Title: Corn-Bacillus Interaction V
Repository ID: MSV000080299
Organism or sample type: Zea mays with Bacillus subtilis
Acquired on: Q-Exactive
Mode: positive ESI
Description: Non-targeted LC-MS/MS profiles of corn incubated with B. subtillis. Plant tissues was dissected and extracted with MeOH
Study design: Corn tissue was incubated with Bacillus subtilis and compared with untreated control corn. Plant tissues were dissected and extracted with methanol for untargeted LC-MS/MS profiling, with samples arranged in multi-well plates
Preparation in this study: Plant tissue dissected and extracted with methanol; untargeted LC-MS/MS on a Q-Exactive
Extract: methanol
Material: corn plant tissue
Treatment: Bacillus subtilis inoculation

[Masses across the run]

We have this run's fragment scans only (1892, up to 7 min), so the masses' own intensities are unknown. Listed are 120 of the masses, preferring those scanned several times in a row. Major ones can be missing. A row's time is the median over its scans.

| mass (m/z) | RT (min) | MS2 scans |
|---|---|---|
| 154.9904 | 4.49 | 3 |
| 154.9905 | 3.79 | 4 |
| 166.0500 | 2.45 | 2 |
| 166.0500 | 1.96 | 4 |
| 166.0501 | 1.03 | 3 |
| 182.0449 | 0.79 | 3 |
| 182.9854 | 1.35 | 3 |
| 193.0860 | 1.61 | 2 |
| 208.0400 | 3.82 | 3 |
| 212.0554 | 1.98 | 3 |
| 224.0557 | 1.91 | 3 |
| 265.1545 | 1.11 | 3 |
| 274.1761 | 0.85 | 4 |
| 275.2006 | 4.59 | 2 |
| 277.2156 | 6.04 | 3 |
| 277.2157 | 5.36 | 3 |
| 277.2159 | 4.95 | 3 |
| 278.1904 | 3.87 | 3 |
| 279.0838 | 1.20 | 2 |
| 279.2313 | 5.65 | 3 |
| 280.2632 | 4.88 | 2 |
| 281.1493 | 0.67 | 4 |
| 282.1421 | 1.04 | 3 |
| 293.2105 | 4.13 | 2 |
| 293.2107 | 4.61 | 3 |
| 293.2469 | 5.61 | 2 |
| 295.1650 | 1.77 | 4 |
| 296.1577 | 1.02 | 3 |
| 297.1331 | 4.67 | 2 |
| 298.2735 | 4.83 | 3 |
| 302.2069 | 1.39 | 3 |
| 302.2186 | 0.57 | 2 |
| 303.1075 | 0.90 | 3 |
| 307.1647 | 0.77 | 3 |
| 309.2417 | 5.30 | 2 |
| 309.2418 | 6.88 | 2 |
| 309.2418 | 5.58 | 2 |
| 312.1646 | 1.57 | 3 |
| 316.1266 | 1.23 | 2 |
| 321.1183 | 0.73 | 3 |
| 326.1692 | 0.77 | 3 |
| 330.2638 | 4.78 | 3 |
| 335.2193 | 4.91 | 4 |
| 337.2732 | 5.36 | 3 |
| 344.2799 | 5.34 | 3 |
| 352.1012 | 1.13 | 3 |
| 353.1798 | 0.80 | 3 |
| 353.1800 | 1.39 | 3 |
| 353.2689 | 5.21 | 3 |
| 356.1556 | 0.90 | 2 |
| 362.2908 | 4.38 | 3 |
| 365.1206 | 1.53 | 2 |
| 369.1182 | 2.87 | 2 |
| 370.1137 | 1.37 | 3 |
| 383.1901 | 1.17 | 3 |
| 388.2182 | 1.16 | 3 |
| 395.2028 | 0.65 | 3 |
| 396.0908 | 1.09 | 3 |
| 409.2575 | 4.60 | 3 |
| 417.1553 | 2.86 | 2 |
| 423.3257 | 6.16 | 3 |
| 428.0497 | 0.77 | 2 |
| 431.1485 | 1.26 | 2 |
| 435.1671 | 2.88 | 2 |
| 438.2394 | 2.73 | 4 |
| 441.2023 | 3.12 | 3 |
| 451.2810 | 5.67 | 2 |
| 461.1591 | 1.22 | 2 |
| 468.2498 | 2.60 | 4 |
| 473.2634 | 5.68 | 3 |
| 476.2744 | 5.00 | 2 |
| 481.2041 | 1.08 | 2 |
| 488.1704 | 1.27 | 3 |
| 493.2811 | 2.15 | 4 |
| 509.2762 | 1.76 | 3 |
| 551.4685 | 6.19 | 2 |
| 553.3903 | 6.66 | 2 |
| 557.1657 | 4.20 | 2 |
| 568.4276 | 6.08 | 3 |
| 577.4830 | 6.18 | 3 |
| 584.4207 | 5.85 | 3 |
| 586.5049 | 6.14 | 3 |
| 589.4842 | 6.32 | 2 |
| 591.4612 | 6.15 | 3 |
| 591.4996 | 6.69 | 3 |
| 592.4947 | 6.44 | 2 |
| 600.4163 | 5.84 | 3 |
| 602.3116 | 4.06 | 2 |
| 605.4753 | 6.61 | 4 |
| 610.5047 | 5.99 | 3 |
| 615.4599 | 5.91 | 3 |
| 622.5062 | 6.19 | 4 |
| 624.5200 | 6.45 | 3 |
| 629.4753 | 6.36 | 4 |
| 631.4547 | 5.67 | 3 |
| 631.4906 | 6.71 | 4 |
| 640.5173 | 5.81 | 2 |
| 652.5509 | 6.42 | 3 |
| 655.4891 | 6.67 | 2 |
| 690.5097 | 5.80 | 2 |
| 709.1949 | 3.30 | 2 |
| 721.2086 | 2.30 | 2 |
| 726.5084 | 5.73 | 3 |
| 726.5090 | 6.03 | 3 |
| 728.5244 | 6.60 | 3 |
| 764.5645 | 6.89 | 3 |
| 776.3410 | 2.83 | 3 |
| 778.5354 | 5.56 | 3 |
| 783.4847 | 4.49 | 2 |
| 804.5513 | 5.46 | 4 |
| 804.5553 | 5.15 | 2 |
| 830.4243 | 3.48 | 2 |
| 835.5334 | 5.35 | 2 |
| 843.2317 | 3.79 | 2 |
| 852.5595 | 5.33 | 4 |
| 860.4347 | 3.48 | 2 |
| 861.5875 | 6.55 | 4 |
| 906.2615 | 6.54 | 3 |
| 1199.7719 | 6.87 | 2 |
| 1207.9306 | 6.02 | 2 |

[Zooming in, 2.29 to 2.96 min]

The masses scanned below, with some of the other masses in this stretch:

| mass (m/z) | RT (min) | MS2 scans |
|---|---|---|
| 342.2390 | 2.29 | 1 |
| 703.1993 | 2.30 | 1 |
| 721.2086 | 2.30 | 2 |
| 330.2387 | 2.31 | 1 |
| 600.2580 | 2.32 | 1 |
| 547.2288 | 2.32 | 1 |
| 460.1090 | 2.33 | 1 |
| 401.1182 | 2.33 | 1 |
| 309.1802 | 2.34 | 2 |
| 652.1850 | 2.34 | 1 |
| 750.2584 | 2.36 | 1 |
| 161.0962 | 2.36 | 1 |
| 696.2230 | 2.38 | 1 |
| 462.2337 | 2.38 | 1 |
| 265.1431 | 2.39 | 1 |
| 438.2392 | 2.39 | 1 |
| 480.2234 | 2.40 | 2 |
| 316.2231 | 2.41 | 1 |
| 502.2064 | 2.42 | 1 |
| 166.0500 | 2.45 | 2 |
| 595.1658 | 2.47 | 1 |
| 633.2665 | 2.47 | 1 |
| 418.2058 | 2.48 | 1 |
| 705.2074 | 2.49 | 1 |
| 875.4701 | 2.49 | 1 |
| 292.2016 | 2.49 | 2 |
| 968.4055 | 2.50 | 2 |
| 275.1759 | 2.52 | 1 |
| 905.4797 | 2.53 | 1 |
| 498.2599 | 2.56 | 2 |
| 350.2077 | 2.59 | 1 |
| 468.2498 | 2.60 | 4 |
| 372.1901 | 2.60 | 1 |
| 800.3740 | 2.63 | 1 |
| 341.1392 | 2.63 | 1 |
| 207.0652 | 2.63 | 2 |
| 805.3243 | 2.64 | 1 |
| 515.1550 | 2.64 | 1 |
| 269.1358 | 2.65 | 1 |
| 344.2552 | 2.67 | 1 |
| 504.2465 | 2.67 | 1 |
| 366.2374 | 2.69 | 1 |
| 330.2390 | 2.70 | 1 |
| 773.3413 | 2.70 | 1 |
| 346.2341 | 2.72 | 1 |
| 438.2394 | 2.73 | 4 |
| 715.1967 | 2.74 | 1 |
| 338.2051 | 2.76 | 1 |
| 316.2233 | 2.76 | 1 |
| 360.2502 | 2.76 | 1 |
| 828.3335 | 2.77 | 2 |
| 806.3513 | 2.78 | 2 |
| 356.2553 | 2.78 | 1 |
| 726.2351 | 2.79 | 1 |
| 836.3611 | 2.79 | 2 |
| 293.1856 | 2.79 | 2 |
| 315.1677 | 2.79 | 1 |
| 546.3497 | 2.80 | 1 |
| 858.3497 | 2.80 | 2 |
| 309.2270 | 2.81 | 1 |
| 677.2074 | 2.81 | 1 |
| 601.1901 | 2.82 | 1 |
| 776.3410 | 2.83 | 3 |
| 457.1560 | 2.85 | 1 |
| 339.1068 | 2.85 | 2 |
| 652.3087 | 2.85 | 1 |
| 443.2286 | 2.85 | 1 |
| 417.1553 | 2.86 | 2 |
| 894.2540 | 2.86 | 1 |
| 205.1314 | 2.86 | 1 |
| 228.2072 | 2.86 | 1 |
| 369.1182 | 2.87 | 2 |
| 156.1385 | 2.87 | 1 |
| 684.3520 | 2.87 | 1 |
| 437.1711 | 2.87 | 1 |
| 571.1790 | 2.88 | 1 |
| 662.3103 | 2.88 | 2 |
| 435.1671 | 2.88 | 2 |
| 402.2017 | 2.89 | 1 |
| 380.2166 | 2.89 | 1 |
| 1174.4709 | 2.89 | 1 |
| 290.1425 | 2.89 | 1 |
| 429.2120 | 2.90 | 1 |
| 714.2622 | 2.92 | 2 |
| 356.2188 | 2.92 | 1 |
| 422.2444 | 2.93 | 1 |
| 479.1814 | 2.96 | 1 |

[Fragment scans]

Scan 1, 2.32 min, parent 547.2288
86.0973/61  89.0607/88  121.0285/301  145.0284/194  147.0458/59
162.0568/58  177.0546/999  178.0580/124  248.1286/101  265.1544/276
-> Composition C27H35N2O10+; not identified further. Confidence 0.98.
Peak assignments: 86.0973: C5H12N+; 89.0607: C4H9O2+; 121.0285: C7H5O2+; 145.0284: C9H5O2+; 177.0546: C10H9O3+; 248.1286: C14H18NO3+; 265.1544: C14H21N2O3+

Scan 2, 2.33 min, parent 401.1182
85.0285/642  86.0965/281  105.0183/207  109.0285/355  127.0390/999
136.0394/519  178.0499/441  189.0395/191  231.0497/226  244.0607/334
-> Ion C16H21N2O10+, likely [M+NH4]+ of C16H17NO10; structure open. Confidence 0.94.
Peak assignments: 85.0285: C4H5O2+; 86.0965: C5H12N+; 105.0183: C3H5O4+; 109.0285: C6H5O2+; 127.0390: C6H7O3+; 136.0394: C7H6NO2+; 178.0499: C9H8NO3+; 189.0395: C7H9O6+; 231.0497: C9H11O7+; 244.0607: C13H10NO4+

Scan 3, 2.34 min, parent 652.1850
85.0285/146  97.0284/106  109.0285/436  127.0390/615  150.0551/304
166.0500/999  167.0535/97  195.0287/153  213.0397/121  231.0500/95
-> Composition C29H34NO16+; not identified further. Confidence 0.92.
Peak assignments: 85.0285: C4H5O2+; 97.0284: C5H5O2+; 109.0285: C6H5O2+; 127.0390: C6H7O3+; 150.0551: C8H8NO2+; 166.0500: C8H8NO3+; 195.0287: C9H7O5+; 213.0397: C9H9O6+; 231.0500: C9H11O7+

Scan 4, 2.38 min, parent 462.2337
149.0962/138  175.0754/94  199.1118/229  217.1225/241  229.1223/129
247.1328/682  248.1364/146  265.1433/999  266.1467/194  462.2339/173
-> Ion C21H36NO10+, likely [M+NH4]+ of C21H32O10; structure open. Confidence 0.97. Likely class: Prenol lipids.
Peak assignments: 149.0962: C10H13O+; 175.0754: C11H11O2+; 199.1118: C14H15O+; 217.1225: C14H17O2+; 229.1223: C15H17O2+; 247.1328: C15H19O3+; 265.1433: C15H21O4+; 462.2339: C21H36NO10+ (precursor)
Structure candidates for C21H32O10 [M+NH4]+, most likely first: dihydrophaseic acid 4-O-glucoside, CC(C=CC1(O)C2(C)COC1(C)CC(OC1OC(CO)C(O)C(O)C1O)C2)=CC(=O)O (27%); CC1C2(OC3OC(CO)C(O)C(O)C3O)CC34CC(=O)OC3(CC(O)C4C)C1(C)CO2 (5%); something else (68%)

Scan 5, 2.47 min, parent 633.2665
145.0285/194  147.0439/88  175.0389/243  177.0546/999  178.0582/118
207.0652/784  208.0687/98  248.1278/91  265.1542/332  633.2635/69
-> Ion C31H41N2O12+, likely [M+H]+ of C31H40N2O12; structure open. Confidence 0.98.
Peak assignments: 145.0285: C9H5O2+; 147.0439: C9H7O2+; 175.0389: C10H7O3+; 177.0546: C10H9O3+; 207.0652: C11H11O4+; 248.1278: C14H18NO3+; 265.1542: C14H21N2O3+; 633.2635: C31H41N2O12+ (precursor)

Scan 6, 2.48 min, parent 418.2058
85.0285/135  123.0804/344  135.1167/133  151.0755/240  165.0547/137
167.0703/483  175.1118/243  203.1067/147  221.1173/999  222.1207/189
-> Ion C19H32NO9+, likely [M+NH4]+ of C19H28O9; structure open. Confidence 0.97.
Peak assignments: 85.0285: C4H5O2+; 123.0804: C8H11O+; 135.1167: C10H15+; 151.0755: C9H11O2+; 165.0547: C9H9O3+; 167.0703: C9H11O3+; 175.1118: C12H15O+; 203.1067: C13H15O2+; 221.1173: C13H17O3+

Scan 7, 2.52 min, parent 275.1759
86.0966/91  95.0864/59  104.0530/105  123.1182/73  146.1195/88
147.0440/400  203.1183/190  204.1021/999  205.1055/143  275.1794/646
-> Formula candidates: C16H23N2O2+, score 0.62. If right, neutral C16H22N2O2, [M+H]+. Assuming C16H23N2O2+: assigned product ions: 204.1021 C12H14NO2+, 203.1183 C12H15N2O+, 147.0440 C9H7O2+, 95.0864 C7H11+, 86.0966 C5H12N+.

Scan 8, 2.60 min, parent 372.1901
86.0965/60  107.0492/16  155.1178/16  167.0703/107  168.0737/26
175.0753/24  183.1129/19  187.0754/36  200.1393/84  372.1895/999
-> Ion C18H27N3NaO4+, likely [M+Na]+ of C18H27N3O4; structure open. This ion alone may not settle the call. Confidence 0.92.
Peak assignments: 86.0965: C5H12N+; 107.0492: C7H7O+; 155.1178: C8H15N2O+; 167.0703: C9H11O3+; 175.0753: C11H11O2+; 183.1129: C9H15N2O2+; 187.0754: C12H11O2+; 200.1393: C9H18N3O2+; 372.1895: C18H27N3NaO4+ (precursor)

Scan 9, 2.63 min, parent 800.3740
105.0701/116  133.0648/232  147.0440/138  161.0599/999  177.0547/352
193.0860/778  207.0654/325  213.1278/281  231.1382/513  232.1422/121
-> Small ions: 105.0701 C8H9+.

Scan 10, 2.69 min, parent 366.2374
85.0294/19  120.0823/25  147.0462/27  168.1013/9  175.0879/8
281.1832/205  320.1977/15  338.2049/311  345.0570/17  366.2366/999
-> Ion C17H33N3NaO4+, likely [M+Na]+ of C17H33N3O4; structure open. Confidence 0.91. Likely class: Polypeptides. This ion alone may not settle the call.
Peak assignments: 85.0294: C4H5O2+; 281.1832: C13H26N2NaO3+ loss of C4H7NO; 338.2049: C15H29N3NaO4+ loss of C2H4; 366.2366: C17H33N3NaO4+ (precursor)

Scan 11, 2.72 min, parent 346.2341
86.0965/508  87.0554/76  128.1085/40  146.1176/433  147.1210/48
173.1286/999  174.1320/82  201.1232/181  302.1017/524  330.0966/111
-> Ion C16H32N3O5+, likely [M+H]+ of C16H31N3O5; structure open. Confidence 0.95.
Peak assignments: 86.0965: C5H12N+; 87.0554: C3H7N2O+; 146.1176: C7H16NO2+; 173.1286: C8H17N2O2+; 201.1232: C9H17N2O3+

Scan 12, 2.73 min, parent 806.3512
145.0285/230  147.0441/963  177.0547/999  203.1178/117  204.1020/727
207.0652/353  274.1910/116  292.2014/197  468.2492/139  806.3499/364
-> Ion C42H52N3O13+, likely [M+H]+ of C42H51N3O13; structure open. Confidence 0.91.
Peak assignments: 145.0285: C9H5O2+; 147.0441: C9H7O2+; 177.0547: C10H9O3+; 203.1178: C12H15N2O+; 204.1020: C12H14NO2+; 207.0652: C11H11O4+; 274.1910: C16H24N3O+; 292.2014: C16H26N3O2+; 468.2492: C26H34N3O5+; 806.3499: C42H52N3O13+ (precursor)

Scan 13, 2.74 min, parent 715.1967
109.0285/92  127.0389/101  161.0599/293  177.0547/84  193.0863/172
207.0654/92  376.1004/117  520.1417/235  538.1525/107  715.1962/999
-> Ion C25H39N4O18S+; neutral C25H38N4O18S, RDBE 9; structure open.
Peak assignments: 109.0285: C6H5O2+; 127.0389: C6H7O3+; 161.0599: C10H9O2+; 177.0547: C10H9O3+; 193.0863: C11H13O3+; 715.1962: C25H39N4O18S+ (precursor)

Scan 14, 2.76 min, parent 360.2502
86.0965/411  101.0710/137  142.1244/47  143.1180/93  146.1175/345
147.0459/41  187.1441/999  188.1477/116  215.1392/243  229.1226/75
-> Ion C17H34N3O5+, likely [M+H]+ of C17H33N3O5; structure open. Confidence 0.98. Likely class: Polypeptides.
Peak assignments: 86.0965: C5H12N+; 101.0710: C4H9N2O+; 143.1180: C7H15N2O+; 146.1175: C7H16NO2+; 187.1441: C9H19N2O2+; 215.1392: C10H19N2O3+

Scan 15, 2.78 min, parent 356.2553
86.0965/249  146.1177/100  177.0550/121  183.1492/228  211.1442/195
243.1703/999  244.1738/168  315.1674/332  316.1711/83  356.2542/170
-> Ion C18H34N3O4+, likely [M+H]+ of C18H33N3O4; structure open. Confidence 0.96.
Peak assignments: 86.0965: C5H12N+; 146.1177: C7H16NO2+; 177.0550: C10H9O3+; 183.1492: C10H19N2O+; 211.1442: C11H19N2O2+; 243.1703: C12H23N2O3+; 356.2542: C18H34N3O4+ (precursor)

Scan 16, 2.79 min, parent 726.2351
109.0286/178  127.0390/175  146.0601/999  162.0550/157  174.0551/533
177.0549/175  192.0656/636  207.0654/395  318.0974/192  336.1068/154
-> Formula candidates: C43H36NO10+, score 0.24.

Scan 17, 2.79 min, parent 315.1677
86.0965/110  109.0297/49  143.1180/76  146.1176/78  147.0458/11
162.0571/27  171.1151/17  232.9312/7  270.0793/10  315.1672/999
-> Ion C16H24N2NaO3+, likely [M+Na]+ of C16H24N2O3; structure open. Confidence 0.92. Likely class: Carboxylic acids and derivatives. This ion alone may not settle the call.
Peak assignments: 86.0965: C5H12N+; 143.1180: C7H15N2O+; 146.1176: C7H16NO2+; 315.1672: C16H24N2NaO3+ (precursor)

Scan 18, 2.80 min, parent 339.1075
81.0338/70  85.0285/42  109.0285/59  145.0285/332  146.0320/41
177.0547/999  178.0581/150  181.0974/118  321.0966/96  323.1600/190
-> Tentatively HY-N2723, COc1cc(C=CC(=O)OCC2OC(O)C(O)C(O)C2O)ccc1O or a related isomer (C16H20O9, [M+H-H2O]+). Confidence 0.50. Likely class: Cinnamic acids and derivatives.
Peak assignments: 81.0338: C5H5O+; 85.0285: C4H5O2+; 109.0285: C6H5O2+; 145.0285: C9H5O2+; 177.0547: C10H9O3+; 321.0966: C16H17O7+ loss of H2O
Structure candidates for C16H20O9 [M+H-H2O]+, most likely first: HY-N2723, COc1cc(C=CC(=O)OCC2OC(O)C(O)C(O)C2O)ccc1O (19%); Feruloyl Hexoside, COc1cc(C=CC(=O)OC2OC(CO)C(O)C(O)C2O)ccc1O (14%); something else (67%)

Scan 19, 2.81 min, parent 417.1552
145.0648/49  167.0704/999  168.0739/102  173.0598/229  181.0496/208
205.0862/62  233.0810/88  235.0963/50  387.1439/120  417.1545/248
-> Composition C22H25O8+; not identified further. Confidence 0.99.
Peak assignments: 145.0648: C10H9O+; 167.0704: C9H11O3+; 173.0598: C11H9O2+; 181.0496: C9H9O4+; 205.0862: C12H13O3+; 233.0810: C13H13O4+; 235.0963: C13H15O4+; 387.1439: C21H23O7+ loss of CH2O; 417.1545: C22H25O8+ (precursor)
Structure candidates for C22H26O9 [M+H-H2O]+, most likely first: Ciwujiatone, COc1cc(C(=O)C2COC(c3cc(OC)c(O)c(OC)c3)C2CO)cc(OC)c1O (32%); something else (68%)

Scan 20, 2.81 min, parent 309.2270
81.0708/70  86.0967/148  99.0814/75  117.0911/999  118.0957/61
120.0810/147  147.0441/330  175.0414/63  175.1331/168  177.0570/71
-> Small ions: 120.0810 C8H10N+, 99.0814 C6H11O+, 86.0967 C5H12N+, 81.0708 C6H9+.

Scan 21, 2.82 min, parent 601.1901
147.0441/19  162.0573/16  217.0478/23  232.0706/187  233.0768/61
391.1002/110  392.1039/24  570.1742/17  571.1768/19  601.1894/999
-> Ion C28H34NaO13+, likely [M+Na]+ of C28H34O13; structure open. Confidence 0.91.
Peak assignments: 147.0441: C9H7O2+; 217.0478: C10H10NaO4+; 232.0706: C11H13NaO4+•; 571.1768: C27H32NaO12+ loss of CH2O; 601.1894: C28H34NaO13+ (precursor)
Structure candidates for C28H34O13 [M+Na]+, most likely first: COc1cc(C=CC(=O)OCC2OC(Oc3c(OC)cc(C=CCO)cc3OC)C(O)C(O)C2O)cc(OC)c1O (in silico) (21%); something else (79%)

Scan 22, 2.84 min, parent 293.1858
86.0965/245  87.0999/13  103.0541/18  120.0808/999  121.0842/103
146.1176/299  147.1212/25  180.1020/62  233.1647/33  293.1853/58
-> Appears at about the same time as scan 17, and the two masses fit one molecule, C16H24N2O3, as [M+Na]+ there and [M+H]+ here. That would make the ion C16H25N2O3+.
Peak assignments: 86.0965: C5H12N+; 120.0808: C8H10N+; 146.1176: C7H16NO2+; 180.1020: C10H14NO2+; 293.1853: C16H25N2O3+ (precursor)
Structure candidates for C16H24N2O3 [M+H]+, most likely first: COC(=O)C(CC(C)C)NC(=O)C(N)Cc1ccccc1 (46%); COC(=O)C(Cc1ccccc1)NC(=O)C(N)CC(C)C (7%); CCC(C)C(NC(=O)C(N)Cc1ccccc1)C(=O)OC (in silico) (3%); something else (44%)

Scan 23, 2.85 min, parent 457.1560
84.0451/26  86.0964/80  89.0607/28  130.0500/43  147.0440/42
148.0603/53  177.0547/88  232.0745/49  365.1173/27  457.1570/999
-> Small ions: 130.0500 C5H8NO3+, 89.0607 C4H9O2+, 86.0964 C5H12N+, 84.0451 C4H6NO+.

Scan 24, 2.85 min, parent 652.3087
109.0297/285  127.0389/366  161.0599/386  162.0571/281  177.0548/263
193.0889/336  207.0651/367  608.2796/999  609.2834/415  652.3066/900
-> No confident match or formula.

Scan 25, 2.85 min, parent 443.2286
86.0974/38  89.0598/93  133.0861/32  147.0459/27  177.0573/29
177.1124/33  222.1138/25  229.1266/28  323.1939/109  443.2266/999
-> Small ions: 89.0598 C4H9O2+, 86.0974 C5H12N+.

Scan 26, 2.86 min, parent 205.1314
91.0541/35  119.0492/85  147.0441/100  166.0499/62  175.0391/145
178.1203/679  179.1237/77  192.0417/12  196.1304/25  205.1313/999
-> Tentative composition C10H18N2NaO+. Confidence 0.64.
Peak assignments: 91.0541: C7H7+; 178.1203: C9H17NNaO+ loss of HCN; 205.1313: C10H18N2NaO+ (precursor)

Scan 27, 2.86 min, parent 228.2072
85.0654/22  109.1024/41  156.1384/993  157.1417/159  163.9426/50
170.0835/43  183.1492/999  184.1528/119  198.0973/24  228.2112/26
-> Tentative composition C12H26N3O+. This scan alone may not settle the call. Confidence 0.84.
Peak assignments: 156.1384: C9H18NO+ loss of C3H8N2; 183.1492: C10H19N2O+ loss of C2H7N

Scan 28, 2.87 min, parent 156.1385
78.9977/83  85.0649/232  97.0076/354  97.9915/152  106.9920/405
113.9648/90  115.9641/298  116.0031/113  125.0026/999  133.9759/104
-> Composition C9H18NO+; not identified further. Possibly formed in the source. Much of the strong signal is not assigned to this ion.

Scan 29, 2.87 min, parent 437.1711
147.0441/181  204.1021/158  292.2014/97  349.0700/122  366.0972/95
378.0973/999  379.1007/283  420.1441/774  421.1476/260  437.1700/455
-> Losses from the precursor: NH3 to 420.1441, C3H9N to 378.0973. Formula candidates: C24H25N2O6+, score 0.83; C22H27ClN4NaO2+, score 0.15. Assuming C24H25N2O6+: assigned product ions: 420.1441 C24H22NO6+, 378.0973 C21H16NO6+, 366.0972 C20H16NO6+, 349.0700 C20H13O6+, 204.1021 C12H14NO2+, 147.0441 C9H7O2+.

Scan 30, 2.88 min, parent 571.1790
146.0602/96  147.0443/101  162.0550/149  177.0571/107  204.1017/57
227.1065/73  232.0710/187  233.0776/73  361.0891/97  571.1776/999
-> Unassigned.

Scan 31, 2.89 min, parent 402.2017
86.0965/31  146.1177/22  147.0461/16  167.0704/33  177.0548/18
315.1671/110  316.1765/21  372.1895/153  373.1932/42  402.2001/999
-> Ion C19H29N3NaO5+, likely [M+Na]+ of C19H29N3O5; structure open. This ion alone may not settle the call. Confidence 0.89.
Peak assignments: 86.0965: C5H12N+; 146.1177: C7H16NO2+; 167.0704: C9H11O3+; 177.0548: C10H9O3+; 315.1671: C16H24N2NaO3+ loss of C3H5NO2; 372.1895: C18H27N3NaO4+ loss of CH2O; 402.2001: C19H29N3NaO5+ (precursor)

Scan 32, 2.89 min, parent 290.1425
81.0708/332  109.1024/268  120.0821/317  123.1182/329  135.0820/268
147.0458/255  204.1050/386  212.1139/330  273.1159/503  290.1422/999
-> Tentative composition C13H24NO4S+.

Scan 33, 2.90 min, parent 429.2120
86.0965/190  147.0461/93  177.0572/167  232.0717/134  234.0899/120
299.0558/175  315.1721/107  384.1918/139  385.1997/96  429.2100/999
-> Losses from the precursor: CH3NO to 384.1918. Small ions: 86.0965 C5H12N+.

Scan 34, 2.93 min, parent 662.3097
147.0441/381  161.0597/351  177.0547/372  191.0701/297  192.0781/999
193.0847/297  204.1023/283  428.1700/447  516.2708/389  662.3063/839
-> Formula candidates: C32H50NNaO10P+, score 0.09.

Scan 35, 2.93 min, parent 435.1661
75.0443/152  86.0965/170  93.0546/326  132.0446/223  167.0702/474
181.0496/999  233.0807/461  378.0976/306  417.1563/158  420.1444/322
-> Losses from the precursor: H2O to 417.1563. Small ions: 93.0546 C3H9O3+, 86.0965 C5H12N+, 75.0443 C3H7O2+.

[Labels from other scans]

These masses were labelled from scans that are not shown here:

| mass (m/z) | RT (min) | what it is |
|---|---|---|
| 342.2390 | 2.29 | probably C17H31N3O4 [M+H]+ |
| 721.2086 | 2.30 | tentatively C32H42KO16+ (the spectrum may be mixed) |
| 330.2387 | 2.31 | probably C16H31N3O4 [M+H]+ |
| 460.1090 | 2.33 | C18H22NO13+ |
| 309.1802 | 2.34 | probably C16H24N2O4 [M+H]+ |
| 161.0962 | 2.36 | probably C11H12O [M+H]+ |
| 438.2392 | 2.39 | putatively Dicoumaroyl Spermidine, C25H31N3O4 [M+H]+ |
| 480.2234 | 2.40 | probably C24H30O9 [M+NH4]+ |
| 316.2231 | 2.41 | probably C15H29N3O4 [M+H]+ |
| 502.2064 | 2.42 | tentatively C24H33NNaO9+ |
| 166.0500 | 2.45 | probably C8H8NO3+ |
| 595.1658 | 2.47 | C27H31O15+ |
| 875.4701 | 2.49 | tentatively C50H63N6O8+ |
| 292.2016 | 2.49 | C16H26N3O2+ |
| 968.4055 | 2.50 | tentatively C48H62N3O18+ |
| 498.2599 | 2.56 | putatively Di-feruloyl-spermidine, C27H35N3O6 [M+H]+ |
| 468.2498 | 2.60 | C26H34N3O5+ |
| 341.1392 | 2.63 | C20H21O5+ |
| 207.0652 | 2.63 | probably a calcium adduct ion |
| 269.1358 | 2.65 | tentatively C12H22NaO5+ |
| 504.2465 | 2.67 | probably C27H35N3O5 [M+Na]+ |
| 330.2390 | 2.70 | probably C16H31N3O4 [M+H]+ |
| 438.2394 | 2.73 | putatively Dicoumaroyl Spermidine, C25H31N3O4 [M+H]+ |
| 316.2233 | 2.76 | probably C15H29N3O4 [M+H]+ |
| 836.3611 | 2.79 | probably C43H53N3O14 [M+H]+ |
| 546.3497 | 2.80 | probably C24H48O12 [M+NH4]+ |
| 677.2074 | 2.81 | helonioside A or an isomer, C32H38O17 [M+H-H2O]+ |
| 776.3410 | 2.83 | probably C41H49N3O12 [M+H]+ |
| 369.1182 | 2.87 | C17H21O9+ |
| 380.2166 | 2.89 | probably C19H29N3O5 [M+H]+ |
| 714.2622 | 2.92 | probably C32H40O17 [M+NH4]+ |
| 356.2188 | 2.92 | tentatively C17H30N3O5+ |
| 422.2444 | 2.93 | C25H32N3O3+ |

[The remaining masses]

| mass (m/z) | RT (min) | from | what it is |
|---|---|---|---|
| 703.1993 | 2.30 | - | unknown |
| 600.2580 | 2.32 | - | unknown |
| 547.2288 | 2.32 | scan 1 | C27H35N2O10+ |
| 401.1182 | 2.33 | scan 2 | probably C16H17NO10 [M+NH4]+ |
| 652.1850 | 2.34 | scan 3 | C29H34NO16+ |
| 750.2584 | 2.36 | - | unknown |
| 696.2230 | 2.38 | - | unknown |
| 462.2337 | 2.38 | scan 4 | probably C21H32O10 [M+NH4]+ |
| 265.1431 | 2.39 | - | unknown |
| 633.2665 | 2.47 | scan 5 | probably C31H40N2O12 [M+H]+ |
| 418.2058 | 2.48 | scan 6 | probably C19H28O9 [M+NH4]+ |
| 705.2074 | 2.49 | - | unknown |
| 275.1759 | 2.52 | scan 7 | unknown |
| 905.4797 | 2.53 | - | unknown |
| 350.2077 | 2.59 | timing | probably [M+H]+ of the molecule that gives 372.1901 (C18H27N3O4) |
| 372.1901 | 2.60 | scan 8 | probably C18H27N3O4 [M+Na]+ |
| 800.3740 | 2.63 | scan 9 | unknown |
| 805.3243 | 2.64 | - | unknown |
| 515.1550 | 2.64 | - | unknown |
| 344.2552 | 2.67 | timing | probably [M+H]+ of the molecule that gives 366.2374 (C17H33N3O4) |
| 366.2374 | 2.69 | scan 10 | probably C17H33N3O4 [M+Na]+ |
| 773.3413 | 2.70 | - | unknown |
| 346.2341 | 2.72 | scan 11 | probably C16H31N3O5 [M+H]+ |
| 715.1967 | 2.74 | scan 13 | C25H39N4O18S+ |
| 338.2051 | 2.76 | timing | probably [M+Na]+ of the molecule that gives 316.2233 (C15H29N3O4) |
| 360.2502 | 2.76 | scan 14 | probably C17H33N3O5 [M+H]+ |
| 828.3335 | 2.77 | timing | probably [M+Na]+ of the molecule that gives 806.3513 (C42H51N3O13) |
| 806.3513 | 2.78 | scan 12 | probably C42H51N3O13 [M+H]+ |
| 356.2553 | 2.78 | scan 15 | probably C18H33N3O4 [M+H]+ |
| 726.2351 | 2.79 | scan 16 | unknown |
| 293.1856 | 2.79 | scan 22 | probably C16H24N2O3 [M+H]+ |
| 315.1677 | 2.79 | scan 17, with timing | probably [M+Na]+ of the molecule that gives 293.1856 (C16H24N2O3) |
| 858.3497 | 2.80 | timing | probably [M+Na]+ of the molecule that gives 836.3611 (C43H53N3O14) |
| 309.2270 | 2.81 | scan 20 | unknown |
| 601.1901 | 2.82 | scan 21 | probably C28H34O13 [M+Na]+ |
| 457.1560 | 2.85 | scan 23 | unknown |
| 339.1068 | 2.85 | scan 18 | tentatively HY-N2723 or an isomer, C16H20O9 [M+H-H2O]+ |
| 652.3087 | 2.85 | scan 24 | unknown |
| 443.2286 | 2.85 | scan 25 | unknown |
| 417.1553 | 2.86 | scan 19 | C22H25O8+ |
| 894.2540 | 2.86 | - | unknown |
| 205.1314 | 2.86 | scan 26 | tentatively C10H18N2NaO+ |
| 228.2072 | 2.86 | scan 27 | tentatively C12H26N3O+ |
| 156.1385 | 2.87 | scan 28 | probably C9H18NO+ (the spectrum may be mixed) |
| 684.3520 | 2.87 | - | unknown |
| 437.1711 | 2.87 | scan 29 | unknown |
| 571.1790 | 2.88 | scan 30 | unknown |
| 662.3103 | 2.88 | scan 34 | unknown |
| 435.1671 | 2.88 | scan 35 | unknown |
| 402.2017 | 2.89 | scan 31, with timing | probably [M+Na]+ of the molecule that gives 380.2166 (C19H29N3O5) |
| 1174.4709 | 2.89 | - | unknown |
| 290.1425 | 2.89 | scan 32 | tentatively C13H24NO4S+ |
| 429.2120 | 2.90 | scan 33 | unknown |
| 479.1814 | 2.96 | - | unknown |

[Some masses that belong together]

- At 2.60 min, 2 masses probably come from one molecule, C18H27N3O4: 372.1901 [M+Na]+ and 350.2077 [M+H]+.
- At 2.69 min, 2 masses probably come from one molecule, C17H33N3O4: 366.2374 [M+Na]+ and 344.2552 [M+H]+.
- At 2.76 min, 2 masses probably come from one molecule, C15H29N3O4: 316.2233 [M+H]+ and 338.2051 [M+Na]+.
- At 2.78 min, 2 masses probably come from one molecule, C42H51N3O13: 806.3513 [M+H]+ and 828.3335 [M+Na]+.
- At 2.79 min, 2 masses probably come from one molecule, C43H53N3O14: 836.3611 [M+H]+ and 858.3497 [M+Na]+.
- At 2.79 min, 2 masses probably come from one molecule, C16H24N2O3: 293.1856 [M+H]+ and 315.1677 [M+Na]+.
- At 2.89 min, 2 masses probably come from one molecule, C19H29N3O5: 380.2166 [M+H]+ and 402.2017 [M+Na]+.